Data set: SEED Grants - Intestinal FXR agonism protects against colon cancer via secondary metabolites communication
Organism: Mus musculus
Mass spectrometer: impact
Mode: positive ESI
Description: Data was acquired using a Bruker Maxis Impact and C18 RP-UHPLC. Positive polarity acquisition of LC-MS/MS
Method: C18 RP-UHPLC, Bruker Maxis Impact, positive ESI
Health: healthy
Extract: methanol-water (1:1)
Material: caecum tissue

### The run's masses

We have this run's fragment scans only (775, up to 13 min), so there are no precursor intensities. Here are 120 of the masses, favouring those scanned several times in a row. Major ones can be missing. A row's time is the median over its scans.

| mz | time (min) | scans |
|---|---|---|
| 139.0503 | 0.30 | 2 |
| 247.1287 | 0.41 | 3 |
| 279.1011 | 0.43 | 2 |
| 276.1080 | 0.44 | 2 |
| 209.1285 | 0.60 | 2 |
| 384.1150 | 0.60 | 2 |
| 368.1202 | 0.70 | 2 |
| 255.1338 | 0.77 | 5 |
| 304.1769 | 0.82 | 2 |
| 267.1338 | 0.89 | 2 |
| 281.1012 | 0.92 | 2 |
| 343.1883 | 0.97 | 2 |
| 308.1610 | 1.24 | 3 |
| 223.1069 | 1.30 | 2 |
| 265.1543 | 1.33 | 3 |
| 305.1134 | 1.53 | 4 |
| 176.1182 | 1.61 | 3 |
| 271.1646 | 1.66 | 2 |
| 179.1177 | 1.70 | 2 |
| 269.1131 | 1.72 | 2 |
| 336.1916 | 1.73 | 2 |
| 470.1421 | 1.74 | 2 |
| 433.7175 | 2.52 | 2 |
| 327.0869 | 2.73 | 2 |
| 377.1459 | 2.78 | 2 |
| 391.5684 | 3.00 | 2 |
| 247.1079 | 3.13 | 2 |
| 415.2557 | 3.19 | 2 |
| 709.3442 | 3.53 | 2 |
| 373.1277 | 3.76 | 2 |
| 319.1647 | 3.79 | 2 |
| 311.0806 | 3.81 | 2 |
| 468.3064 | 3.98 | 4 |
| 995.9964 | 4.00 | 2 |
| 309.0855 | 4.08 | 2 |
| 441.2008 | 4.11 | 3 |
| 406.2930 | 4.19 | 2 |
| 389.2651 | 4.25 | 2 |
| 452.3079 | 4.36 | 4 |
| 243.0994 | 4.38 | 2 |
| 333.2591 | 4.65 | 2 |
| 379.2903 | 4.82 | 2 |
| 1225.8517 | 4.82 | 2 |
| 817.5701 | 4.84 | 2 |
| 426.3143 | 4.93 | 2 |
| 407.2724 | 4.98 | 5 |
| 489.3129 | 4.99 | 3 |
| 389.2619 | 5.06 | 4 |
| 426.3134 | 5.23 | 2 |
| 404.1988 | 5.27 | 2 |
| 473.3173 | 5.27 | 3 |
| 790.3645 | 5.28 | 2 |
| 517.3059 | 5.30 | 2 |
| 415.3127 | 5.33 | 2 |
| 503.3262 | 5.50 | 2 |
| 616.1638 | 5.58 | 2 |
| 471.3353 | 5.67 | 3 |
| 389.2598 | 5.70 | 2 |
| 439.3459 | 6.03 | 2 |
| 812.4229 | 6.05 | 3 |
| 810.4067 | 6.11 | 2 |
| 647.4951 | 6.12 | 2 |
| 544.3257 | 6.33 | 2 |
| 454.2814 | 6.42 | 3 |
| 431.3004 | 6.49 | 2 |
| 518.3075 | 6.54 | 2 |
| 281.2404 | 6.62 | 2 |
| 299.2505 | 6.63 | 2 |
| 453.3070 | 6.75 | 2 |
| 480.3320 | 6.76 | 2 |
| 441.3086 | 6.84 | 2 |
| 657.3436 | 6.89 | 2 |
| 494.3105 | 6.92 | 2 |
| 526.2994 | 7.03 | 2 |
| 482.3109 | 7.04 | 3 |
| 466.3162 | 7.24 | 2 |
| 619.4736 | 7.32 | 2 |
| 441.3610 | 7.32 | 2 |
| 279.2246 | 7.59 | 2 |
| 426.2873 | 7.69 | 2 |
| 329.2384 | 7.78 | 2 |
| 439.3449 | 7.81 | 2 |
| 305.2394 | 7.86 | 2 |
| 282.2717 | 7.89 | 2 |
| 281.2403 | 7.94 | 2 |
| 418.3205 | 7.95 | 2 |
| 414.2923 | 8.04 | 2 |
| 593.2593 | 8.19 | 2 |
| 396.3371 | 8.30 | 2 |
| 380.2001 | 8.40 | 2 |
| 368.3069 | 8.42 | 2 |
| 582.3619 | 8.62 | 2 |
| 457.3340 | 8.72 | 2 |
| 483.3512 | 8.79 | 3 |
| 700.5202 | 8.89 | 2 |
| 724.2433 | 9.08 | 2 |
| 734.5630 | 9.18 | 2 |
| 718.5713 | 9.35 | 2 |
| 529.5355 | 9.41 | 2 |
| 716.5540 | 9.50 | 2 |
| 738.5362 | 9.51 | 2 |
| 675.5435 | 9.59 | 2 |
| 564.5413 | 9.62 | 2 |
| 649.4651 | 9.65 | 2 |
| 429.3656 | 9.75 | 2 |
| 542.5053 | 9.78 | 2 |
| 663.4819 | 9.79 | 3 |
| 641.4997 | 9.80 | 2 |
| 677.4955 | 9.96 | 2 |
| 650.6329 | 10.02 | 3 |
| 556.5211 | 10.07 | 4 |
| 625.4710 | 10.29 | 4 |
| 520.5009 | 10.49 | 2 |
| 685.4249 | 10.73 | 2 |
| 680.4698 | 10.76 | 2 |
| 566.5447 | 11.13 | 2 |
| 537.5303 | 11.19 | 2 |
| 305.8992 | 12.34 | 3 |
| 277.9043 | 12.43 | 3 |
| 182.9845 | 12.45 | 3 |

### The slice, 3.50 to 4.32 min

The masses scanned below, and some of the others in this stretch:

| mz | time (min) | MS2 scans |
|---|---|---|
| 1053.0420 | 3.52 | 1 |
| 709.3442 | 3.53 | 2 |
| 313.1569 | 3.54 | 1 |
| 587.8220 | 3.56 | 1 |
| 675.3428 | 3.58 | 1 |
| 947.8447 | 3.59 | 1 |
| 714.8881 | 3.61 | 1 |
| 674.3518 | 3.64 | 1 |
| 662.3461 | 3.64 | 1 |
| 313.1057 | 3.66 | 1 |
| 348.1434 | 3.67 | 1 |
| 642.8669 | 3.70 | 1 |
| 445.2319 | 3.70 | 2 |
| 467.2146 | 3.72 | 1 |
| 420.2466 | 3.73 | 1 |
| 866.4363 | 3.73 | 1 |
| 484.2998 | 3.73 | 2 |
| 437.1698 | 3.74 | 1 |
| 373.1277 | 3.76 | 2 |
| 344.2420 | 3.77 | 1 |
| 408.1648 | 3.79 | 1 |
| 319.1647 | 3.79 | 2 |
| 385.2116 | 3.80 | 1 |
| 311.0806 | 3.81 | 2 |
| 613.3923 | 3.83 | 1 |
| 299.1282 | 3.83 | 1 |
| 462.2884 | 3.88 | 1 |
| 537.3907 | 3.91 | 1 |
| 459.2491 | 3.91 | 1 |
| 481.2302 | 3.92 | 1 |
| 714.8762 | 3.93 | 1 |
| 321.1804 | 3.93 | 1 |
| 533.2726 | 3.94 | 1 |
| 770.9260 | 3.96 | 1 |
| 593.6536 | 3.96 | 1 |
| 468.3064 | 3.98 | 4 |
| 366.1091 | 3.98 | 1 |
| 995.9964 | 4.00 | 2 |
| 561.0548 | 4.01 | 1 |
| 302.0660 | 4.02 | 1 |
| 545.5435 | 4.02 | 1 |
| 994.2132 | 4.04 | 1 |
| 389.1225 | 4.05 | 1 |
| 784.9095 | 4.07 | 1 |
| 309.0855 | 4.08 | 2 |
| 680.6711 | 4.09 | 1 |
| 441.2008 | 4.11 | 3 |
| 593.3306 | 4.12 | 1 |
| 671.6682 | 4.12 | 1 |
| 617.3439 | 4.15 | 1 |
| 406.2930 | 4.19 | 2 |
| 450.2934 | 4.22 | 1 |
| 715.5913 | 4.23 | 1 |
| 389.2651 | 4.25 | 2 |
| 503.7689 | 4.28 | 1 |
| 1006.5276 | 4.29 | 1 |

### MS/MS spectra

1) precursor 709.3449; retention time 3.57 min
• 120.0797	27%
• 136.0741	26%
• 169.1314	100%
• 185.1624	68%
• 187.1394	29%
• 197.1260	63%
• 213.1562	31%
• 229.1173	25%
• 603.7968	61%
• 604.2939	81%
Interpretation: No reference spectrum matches. No confident formula.

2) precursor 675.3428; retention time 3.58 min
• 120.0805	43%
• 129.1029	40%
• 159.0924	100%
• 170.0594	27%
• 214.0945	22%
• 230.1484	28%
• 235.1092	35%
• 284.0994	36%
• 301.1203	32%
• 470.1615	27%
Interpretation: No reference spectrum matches. No confident formula. Small ions: 129.1029 C6H13N2O+, 120.0805 C8H10N+. Possible markers: 120.0805 (phenylalanine immonium).

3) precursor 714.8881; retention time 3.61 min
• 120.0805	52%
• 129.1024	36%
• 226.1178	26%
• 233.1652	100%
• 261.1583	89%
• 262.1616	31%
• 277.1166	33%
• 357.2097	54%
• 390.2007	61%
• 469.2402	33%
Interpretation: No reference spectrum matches. No confident formula. Small ions: 120.0805 C8H10N+. Possible markers: 120.0805 (phenylalanine immonium).

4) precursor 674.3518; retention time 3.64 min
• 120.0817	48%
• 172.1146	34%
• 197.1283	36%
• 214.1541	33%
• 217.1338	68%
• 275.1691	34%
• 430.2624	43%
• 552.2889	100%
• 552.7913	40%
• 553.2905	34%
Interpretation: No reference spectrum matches. No confident formula. Small ions: 120.0817 C8H10N+. Possible markers: 120.0817 (phenylalanine immonium).

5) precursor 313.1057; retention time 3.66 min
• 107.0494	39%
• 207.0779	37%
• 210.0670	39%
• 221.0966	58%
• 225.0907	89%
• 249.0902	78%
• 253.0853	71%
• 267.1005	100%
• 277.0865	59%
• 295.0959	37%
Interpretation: Likely formula C18H16O5 ([M+H]+, ion C18H17O5+).
Peak assignments:
107.0494 C7H7O+
210.0670 C14H10O2+•
221.0966 C16H13O+ (C2H4O4 lost)
225.0907 C15H13O2+ (C3H4O3 lost)
249.0902 C17H13O2+ (CH2O2 + H2O lost)
253.0853 C16H13O3+ (C2H4O2 lost)
267.1005 C17H15O3+ (CH2O2 lost)
277.0865 C18H13O3+ (2 H2O lost)
295.0959 C18H15O4+ (H2O lost)

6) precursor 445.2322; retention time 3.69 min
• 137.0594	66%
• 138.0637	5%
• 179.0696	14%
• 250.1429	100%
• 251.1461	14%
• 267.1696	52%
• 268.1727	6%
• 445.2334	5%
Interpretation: [M+H]+ of C24H32N2O6; best candidate, uncertain: JBIR-94, COc1cc(CCC(=O)NCCCCNC(=O)CCc2ccc(O)c(OC)c2)ccc1O. Likely class: Phenols.
Peak assignments:
137.0594 C8H9O2+
179.0696 C10H11O3+
250.1429 C14H20NO3+
267.1696 C14H23N2O3+
445.2334 precursor
Possible structures for C24H32N2O6 [M+H]+ (probability):
0.67 JBIR-94, COc1cc(CCC(=O)NCCCCNC(=O)CCc2ccc(O)c(OC)c2)ccc1O
0.33 other

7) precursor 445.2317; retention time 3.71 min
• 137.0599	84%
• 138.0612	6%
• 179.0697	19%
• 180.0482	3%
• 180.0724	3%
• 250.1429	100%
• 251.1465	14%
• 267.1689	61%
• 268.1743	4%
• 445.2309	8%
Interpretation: [M+H]+ of C24H32N2O6; best candidate, uncertain: JBIR-94, COc1cc(CCC(=O)NCCCCNC(=O)CCc2ccc(O)c(OC)c2)ccc1O. Likely class: Phenols.
Peak assignments:
137.0599 C8H9O2+
179.0697 C10H11O3+
250.1429 C14H20NO3+
445.2309 precursor
Possible structures for C24H32N2O6 [M+H]+ (probability):
0.66 JBIR-94, COc1cc(CCC(=O)NCCCCNC(=O)CCc2ccc(O)c(OC)c2)ccc1O
0.34 other

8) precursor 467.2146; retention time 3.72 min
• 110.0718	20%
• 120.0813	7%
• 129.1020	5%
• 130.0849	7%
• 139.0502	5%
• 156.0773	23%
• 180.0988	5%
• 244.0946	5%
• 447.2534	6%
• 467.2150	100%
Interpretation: Comes out with scan 6, and the two masses fit one molecule, C24H32N2O6, as [M+H]+ there and [M+Na]+ here. That would make the ion C24H32N2NaO6+.
Peak assignments:
120.0813 C8H10N+
129.1020 C6H13N2O+
139.0502 C6H7N2O2+
180.0988 C8H15NNaO2+
244.0946 C12H15NNaO3+
467.2150 precursor

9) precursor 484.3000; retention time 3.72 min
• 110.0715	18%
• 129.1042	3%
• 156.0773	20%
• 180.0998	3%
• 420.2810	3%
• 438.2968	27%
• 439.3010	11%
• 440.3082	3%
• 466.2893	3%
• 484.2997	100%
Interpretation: Best ion formula, uncertain: C24H42N3O7+.
Peak assignments:
110.0715 C5H8N3+
156.0773 C6H10N3O2+
438.2968 C23H40N3O5+ (CH2O2 lost)
466.2893 C24H40N3O6+ (H2O lost)
484.2997 precursor

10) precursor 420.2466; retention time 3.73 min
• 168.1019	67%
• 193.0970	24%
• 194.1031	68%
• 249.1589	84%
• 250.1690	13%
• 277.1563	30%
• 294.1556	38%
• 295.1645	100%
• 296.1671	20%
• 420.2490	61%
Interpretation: Best ion formula, uncertain: C22H34N3O5+.
Peak assignments:
168.1019 C9H14NO2+
193.0970 C10H13N2O2+
194.1031 C7H16NO5+
249.1589 C14H21N2O2+
250.1690 C14H22N2O2+•
277.1563 C15H21N2O3+
295.1645 C15H23N2O4+
420.2490 precursor

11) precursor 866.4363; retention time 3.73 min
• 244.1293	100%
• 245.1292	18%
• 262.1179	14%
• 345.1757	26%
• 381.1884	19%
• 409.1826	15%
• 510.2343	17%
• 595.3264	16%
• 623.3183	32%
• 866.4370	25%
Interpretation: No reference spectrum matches. No confident formula.

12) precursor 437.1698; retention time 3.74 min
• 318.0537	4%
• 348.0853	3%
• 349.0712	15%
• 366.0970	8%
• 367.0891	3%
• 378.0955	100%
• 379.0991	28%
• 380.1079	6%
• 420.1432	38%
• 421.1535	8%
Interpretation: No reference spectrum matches. Tentative formulas, best first: C24H25N2O6+ 0.70; C16H29N4O8S+ 0.24. Assuming C24H25N2O6+: assigned ions: 420.1432 C24H22NO6+, 378.0955 C21H16NO6+, 366.0970 C20H16NO6+, 349.0712 C20H13O6+. Losses from the precursor: NH3 to 420.1432, C3H9N to 378.0955.

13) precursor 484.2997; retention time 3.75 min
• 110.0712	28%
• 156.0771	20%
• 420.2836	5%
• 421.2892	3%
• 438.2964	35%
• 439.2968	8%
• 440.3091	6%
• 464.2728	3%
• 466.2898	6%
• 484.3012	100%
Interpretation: Best ion formula, uncertain: C24H42N3O7+. Likely class: Carboxylic acids and derivatives.
Peak assignments:
110.0712 C5H8N3+
156.0771 C6H10N3O2+
438.2964 C23H40N3O5+ (CH2O2 lost)
466.2898 C24H40N3O6+ (H2O lost)
484.3012 precursor

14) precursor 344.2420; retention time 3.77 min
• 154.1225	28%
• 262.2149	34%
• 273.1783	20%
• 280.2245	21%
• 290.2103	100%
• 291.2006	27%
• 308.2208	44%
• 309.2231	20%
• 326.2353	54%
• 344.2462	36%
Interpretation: Best ion formula, uncertain: C18H34NO5+.
Peak assignments:
154.1225 C9H16NO+
290.2103 C18H28NO2+ (3 H2O lost)
308.2208 C18H30NO3+ (2 H2O lost)
344.2462 precursor

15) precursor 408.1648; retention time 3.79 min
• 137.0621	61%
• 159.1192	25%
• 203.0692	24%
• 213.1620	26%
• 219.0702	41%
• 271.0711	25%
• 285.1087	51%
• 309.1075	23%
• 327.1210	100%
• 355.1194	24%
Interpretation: Best ion formula, uncertain: C20H26NO8+. This scan alone may not settle the call.

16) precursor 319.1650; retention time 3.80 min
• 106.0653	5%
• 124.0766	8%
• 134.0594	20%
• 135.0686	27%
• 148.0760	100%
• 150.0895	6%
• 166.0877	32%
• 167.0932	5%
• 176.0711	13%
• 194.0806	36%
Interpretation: Likely formula C17H22N2O4 ([M+H]+, ion C17H23N2O4+).
Peak assignments:
106.0653 C7H8N+
124.0766 C7H10NO+
134.0594 C8H8NO+
135.0686 C8H9NO+•
148.0760 C9H10NO+
176.0711 C10H10NO2+
194.0806 C10H12NO3+

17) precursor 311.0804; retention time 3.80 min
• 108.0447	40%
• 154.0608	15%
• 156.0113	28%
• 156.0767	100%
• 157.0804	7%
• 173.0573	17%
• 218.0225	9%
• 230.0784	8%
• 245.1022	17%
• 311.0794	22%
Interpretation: Likely Sulfadimethoxine, COc1cc(NS(=O)(=O)c2ccc(N)cc2)nc(OC)n1 (C12H14N4O4S, [M+H]+). Likely class: Benzene and substituted derivatives.
Peak assignments:
108.0447 C6H6NO+
154.0608 C6H8N3O2+
156.0113 C6H6NO2S+
156.0767 C6H10N3O2+
218.0225 C6H8N3O4S+ (C6H7N lost)
245.1022 C12H13N4O2+ (H2O2S lost)
311.0794 precursor
Possible structures for C12H14N4O4S [M+H]+ (probability):
0.78 Sulfadimethoxine, COc1cc(NS(=O)(=O)c2ccc(N)cc2)nc(OC)n1
0.09 sulphamoprine, COc1cc(OC)nc(NS(=O)(=O)c2ccc(N)cc2)n1
0.05 Sulfadoxine, COc1ncnc(NS(=O)(=O)c2ccc(N)cc2)c1OC
0.08 other

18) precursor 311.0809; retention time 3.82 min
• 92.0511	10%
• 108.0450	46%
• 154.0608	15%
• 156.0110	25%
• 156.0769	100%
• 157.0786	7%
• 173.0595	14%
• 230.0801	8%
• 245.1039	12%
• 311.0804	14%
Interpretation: Likely Sulfadimethoxine, COc1cc(NS(=O)(=O)c2ccc(N)cc2)nc(OC)n1 (C12H14N4O4S, [M+H]+). Likely class: Benzene and substituted derivatives.
Peak assignments:
108.0450 C6H6NO+
154.0608 C6H8N3O2+
156.0110 C6H6NO2S+
156.0769 C6H10N3O2+
245.1039 C12H13N4O2+ (H2O2S lost)
311.0804 precursor
Possible structures for C12H14N4O4S [M+H]+ (probability):
0.78 Sulfadimethoxine, COc1cc(NS(=O)(=O)c2ccc(N)cc2)nc(OC)n1
0.09 sulphamoprine, COc1cc(OC)nc(NS(=O)(=O)c2ccc(N)cc2)n1
0.05 Sulfadoxine, COc1ncnc(NS(=O)(=O)c2ccc(N)cc2)c1OC
0.08 other

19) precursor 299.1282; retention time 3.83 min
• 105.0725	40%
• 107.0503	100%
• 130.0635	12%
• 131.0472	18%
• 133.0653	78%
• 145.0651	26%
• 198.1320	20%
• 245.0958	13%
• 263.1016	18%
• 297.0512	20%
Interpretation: Composition C18H19O4+; not identified further.

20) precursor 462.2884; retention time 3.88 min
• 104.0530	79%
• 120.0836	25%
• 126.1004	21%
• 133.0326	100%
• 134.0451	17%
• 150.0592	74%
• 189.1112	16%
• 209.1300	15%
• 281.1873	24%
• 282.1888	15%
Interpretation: Best ion formula, uncertain: C23H44NO6S+.
Peak assignments:
104.0530 C4H10NS+
120.0836 C5H14NS+
133.0326 C5H9O2S+
134.0451 C4H8NO4+
150.0592 C5H12NO2S+
189.1112 C9H17O4+
282.1888 C16H28NOS+

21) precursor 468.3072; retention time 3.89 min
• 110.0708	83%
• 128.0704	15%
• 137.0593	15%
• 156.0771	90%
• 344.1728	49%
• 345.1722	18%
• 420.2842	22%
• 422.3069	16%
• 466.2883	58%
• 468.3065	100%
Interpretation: Likely formula C24H41N3O6 ([M+H]+, ion C24H42N3O6+).

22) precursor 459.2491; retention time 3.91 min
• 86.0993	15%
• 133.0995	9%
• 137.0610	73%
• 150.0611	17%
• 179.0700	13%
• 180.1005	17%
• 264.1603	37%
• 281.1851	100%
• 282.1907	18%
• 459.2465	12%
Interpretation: Best ion formula, uncertain: C25H35N2O6+.
Peak assignments:
179.0700 C10H11O3+
264.1603 C15H22NO3+
281.1851 C15H25N2O3+
459.2465 precursor
Possible structures for C25H34N2O6 [M+H]+ (probability):
0.12 COc1cc(CCC(=O)NCCCCCNC(=O)CCc2ccc(O)c(OC)c2)ccc1O (in silico)
0.03 COc1ccc(CC(=O)NCC(C)(C)CNC(=O)Cc2ccc(OC)c(OC)c2)cc1OC
0.85 other

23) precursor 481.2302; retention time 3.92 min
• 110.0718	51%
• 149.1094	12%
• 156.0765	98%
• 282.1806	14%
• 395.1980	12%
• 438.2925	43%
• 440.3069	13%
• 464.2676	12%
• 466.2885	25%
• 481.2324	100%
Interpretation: Best ion formula, uncertain: C25H34N2NaO6+. This ion alone may not settle the call.
Peak assignments:
395.1980 C23H27N2O4+
481.2324 precursor

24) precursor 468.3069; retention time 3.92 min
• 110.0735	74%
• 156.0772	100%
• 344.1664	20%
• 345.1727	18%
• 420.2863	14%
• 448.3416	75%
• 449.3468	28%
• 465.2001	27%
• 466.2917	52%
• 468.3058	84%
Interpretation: Best ion formula, uncertain: C24H42N3O6+.

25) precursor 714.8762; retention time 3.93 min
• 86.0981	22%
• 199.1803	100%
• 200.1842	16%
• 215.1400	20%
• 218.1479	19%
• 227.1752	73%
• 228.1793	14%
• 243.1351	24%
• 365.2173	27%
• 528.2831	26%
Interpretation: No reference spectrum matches. No confident formula.

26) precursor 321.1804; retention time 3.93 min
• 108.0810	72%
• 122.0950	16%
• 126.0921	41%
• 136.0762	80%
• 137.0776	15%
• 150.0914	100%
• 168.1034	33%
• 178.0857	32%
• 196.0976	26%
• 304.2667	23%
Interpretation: Likely formula C17H24N2O4 ([M+H]+, ion C17H25N2O4+).
Peak assignments:
108.0810 C7H10N+
126.0921 C7H12NO+
136.0762 C8H10NO+
150.0914 C9H12NO+
178.0857 C10H12NO2+
196.0976 C10H14NO3+

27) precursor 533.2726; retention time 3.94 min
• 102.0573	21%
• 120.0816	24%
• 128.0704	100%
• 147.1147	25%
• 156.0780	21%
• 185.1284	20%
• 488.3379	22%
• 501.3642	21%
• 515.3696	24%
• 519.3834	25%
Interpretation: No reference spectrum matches. No confident formula. Small ions: 120.0816 C8H10N+. Possible markers: 120.0816 (phenylalanine immonium).

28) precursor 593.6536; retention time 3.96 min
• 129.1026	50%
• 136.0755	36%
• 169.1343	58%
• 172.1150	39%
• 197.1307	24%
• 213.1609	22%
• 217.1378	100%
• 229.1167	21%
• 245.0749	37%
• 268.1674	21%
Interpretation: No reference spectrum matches. No confident formula. Small ions: 169.1343 C9H17N2O+.

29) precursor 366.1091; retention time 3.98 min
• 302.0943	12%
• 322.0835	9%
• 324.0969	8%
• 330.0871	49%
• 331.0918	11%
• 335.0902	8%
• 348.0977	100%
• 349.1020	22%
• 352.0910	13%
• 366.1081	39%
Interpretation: Best ion formula, uncertain: C19H16N3O5+.
Peak assignments:
302.0943 C18H12N3O2+ (CH2O2 + H2O lost)
322.0835 C17H12N3O4+ (C2H4O lost)
324.0969 C17H14N3O4+ (C2H2O lost)
330.0871 C19H12N3O3+ (2 H2O lost)
348.0977 C19H14N3O4+ (H2O lost)
366.1081 precursor

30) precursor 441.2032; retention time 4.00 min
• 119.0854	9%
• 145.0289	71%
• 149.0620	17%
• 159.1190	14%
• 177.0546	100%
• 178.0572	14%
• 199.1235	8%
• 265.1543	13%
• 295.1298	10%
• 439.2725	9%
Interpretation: [M+H]+ of C24H28N2O6; probably Diferuloyl putrescine, COc1cc(C=CC(=O)NCCCCNC(=O)C=Cc2ccc(O)c(OC)c2)ccc1O or a near isomer.
Peak assignments:
119.0854 C9H11+
145.0289 C9H5O2+
177.0546 C10H9O3+
199.1235 C13H15N2+
265.1543 C14H21N2O3+
295.1298 C14H19N2O5+
Possible structures for C24H28N2O6 [M+H]+ (probability):
0.47 Diferuloyl putrescine, COc1cc(C=CC(=O)NCCCCNC(=O)C=Cc2ccc(O)c(OC)c2)ccc1O
0.53 other

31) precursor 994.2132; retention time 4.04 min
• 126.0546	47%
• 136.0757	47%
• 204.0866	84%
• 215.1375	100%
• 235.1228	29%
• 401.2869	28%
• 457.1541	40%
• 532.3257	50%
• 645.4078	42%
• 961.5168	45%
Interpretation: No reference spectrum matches. No confident formula.

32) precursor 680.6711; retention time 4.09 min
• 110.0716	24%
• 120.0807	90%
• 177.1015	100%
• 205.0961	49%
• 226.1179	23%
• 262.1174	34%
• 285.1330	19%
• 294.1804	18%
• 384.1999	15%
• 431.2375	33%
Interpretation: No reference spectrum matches. No confident formula. Small ions: 120.0807 C8H10N+. Possible markers: 120.0807 (phenylalanine immonium).

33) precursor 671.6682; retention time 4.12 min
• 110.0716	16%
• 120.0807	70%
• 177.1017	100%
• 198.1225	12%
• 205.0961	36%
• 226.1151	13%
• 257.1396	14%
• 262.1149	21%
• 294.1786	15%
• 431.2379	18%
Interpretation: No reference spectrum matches. No confident formula. Small ions: 120.0807 C8H10N+. Possible markers: 120.0807 (phenylalanine immonium).

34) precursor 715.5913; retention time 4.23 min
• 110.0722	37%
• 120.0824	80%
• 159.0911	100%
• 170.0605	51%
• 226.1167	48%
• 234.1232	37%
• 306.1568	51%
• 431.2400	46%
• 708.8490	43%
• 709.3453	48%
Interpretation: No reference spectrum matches. No confident formula. Small ions: 159.0911 C10H11N2+. Possible markers: 159.0911 (tryptophan immonium).

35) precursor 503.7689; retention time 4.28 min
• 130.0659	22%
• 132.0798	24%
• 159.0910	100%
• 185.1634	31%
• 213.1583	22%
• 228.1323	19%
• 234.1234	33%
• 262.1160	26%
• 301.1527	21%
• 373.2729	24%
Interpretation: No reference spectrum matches. No confident formula. Small ions: 130.0659 C9H8N+. Possible markers: 130.0659 (indole methylene).

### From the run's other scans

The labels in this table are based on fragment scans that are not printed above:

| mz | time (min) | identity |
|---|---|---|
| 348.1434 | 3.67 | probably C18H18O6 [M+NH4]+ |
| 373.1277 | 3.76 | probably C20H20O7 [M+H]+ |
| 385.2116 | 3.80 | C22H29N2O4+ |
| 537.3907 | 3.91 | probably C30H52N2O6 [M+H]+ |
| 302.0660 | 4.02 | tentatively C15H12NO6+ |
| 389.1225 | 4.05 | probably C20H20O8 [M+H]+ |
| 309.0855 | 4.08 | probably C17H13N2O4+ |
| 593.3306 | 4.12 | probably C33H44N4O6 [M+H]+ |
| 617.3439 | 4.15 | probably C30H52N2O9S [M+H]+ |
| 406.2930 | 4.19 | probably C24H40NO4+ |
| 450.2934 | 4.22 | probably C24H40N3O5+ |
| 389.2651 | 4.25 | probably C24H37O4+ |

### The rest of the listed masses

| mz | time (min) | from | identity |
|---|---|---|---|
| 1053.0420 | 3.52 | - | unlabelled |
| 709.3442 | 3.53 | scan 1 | unlabelled |
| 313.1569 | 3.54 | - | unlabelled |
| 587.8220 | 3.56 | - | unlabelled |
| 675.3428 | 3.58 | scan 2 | unlabelled |
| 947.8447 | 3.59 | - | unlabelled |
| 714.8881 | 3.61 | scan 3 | unlabelled |
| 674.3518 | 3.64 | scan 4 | unlabelled |
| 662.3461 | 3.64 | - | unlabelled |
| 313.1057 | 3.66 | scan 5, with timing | probably [M+H-H2O]+ of the molecule that gives 348.1434 (C18H18O6) |
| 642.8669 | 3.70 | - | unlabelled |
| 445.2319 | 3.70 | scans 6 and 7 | tentatively JBIR-94, C24H32N2O6 [M+H]+ |
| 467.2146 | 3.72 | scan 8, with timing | probably [M+Na]+ of the molecule that gives 445.2319 (tentatively JBIR-94) |
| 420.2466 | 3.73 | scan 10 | tentatively C22H34N3O5+ |
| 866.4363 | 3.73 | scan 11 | unlabelled |
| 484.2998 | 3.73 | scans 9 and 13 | tentatively C24H42N3O7+ |
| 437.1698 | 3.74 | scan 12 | unlabelled |
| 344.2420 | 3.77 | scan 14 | tentatively C18H34NO5+ |
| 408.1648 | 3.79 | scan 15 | tentatively C20H26NO8+ |
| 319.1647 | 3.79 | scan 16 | probably C17H22N2O4 [M+H]+ |
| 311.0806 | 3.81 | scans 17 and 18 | likely Sulfadimethoxine, C12H14N4O4S [M+H]+, often an added standard |
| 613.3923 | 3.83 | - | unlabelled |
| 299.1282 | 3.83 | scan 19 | probably C18H19O4+ |
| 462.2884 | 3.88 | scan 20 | tentatively C23H44NO6S+ |
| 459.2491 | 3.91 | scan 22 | tentatively C25H35N2O6+ |
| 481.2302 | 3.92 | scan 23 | tentatively C25H34N2NaO6+ |
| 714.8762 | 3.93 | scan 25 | unlabelled |
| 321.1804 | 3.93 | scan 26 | probably C17H24N2O4 [M+H]+ |
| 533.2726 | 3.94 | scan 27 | unlabelled |
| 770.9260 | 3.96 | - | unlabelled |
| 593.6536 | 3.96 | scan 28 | unlabelled |
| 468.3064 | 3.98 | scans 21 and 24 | probably C24H41N3O6 [M+H]+ |
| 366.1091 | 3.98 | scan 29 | tentatively C19H16N3O5+ |
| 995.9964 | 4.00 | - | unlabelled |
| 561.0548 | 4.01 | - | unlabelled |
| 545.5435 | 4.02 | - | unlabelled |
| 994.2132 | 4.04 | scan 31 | unlabelled |
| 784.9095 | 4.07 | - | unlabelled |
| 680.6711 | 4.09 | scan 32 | unlabelled |
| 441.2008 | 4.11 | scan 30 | likely Diferuloyl putrescine or an isomer, C24H28N2O6 [M+H]+ |
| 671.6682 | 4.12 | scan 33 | unlabelled |
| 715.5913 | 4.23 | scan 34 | unlabelled |
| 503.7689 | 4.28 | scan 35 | unlabelled |
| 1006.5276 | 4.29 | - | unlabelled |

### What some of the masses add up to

- At 3.67 min, 2 masses probably come from one molecule, C18H18O6: 348.1434 [M+NH4]+ and 313.1057 [M+H-H2O]+.
- At 3.70 min, 2 masses probably come from one molecule, tentatively JBIR-94 (C24H32N2O6): 445.2319 [M+H]+ and 467.2146 [M+Na]+.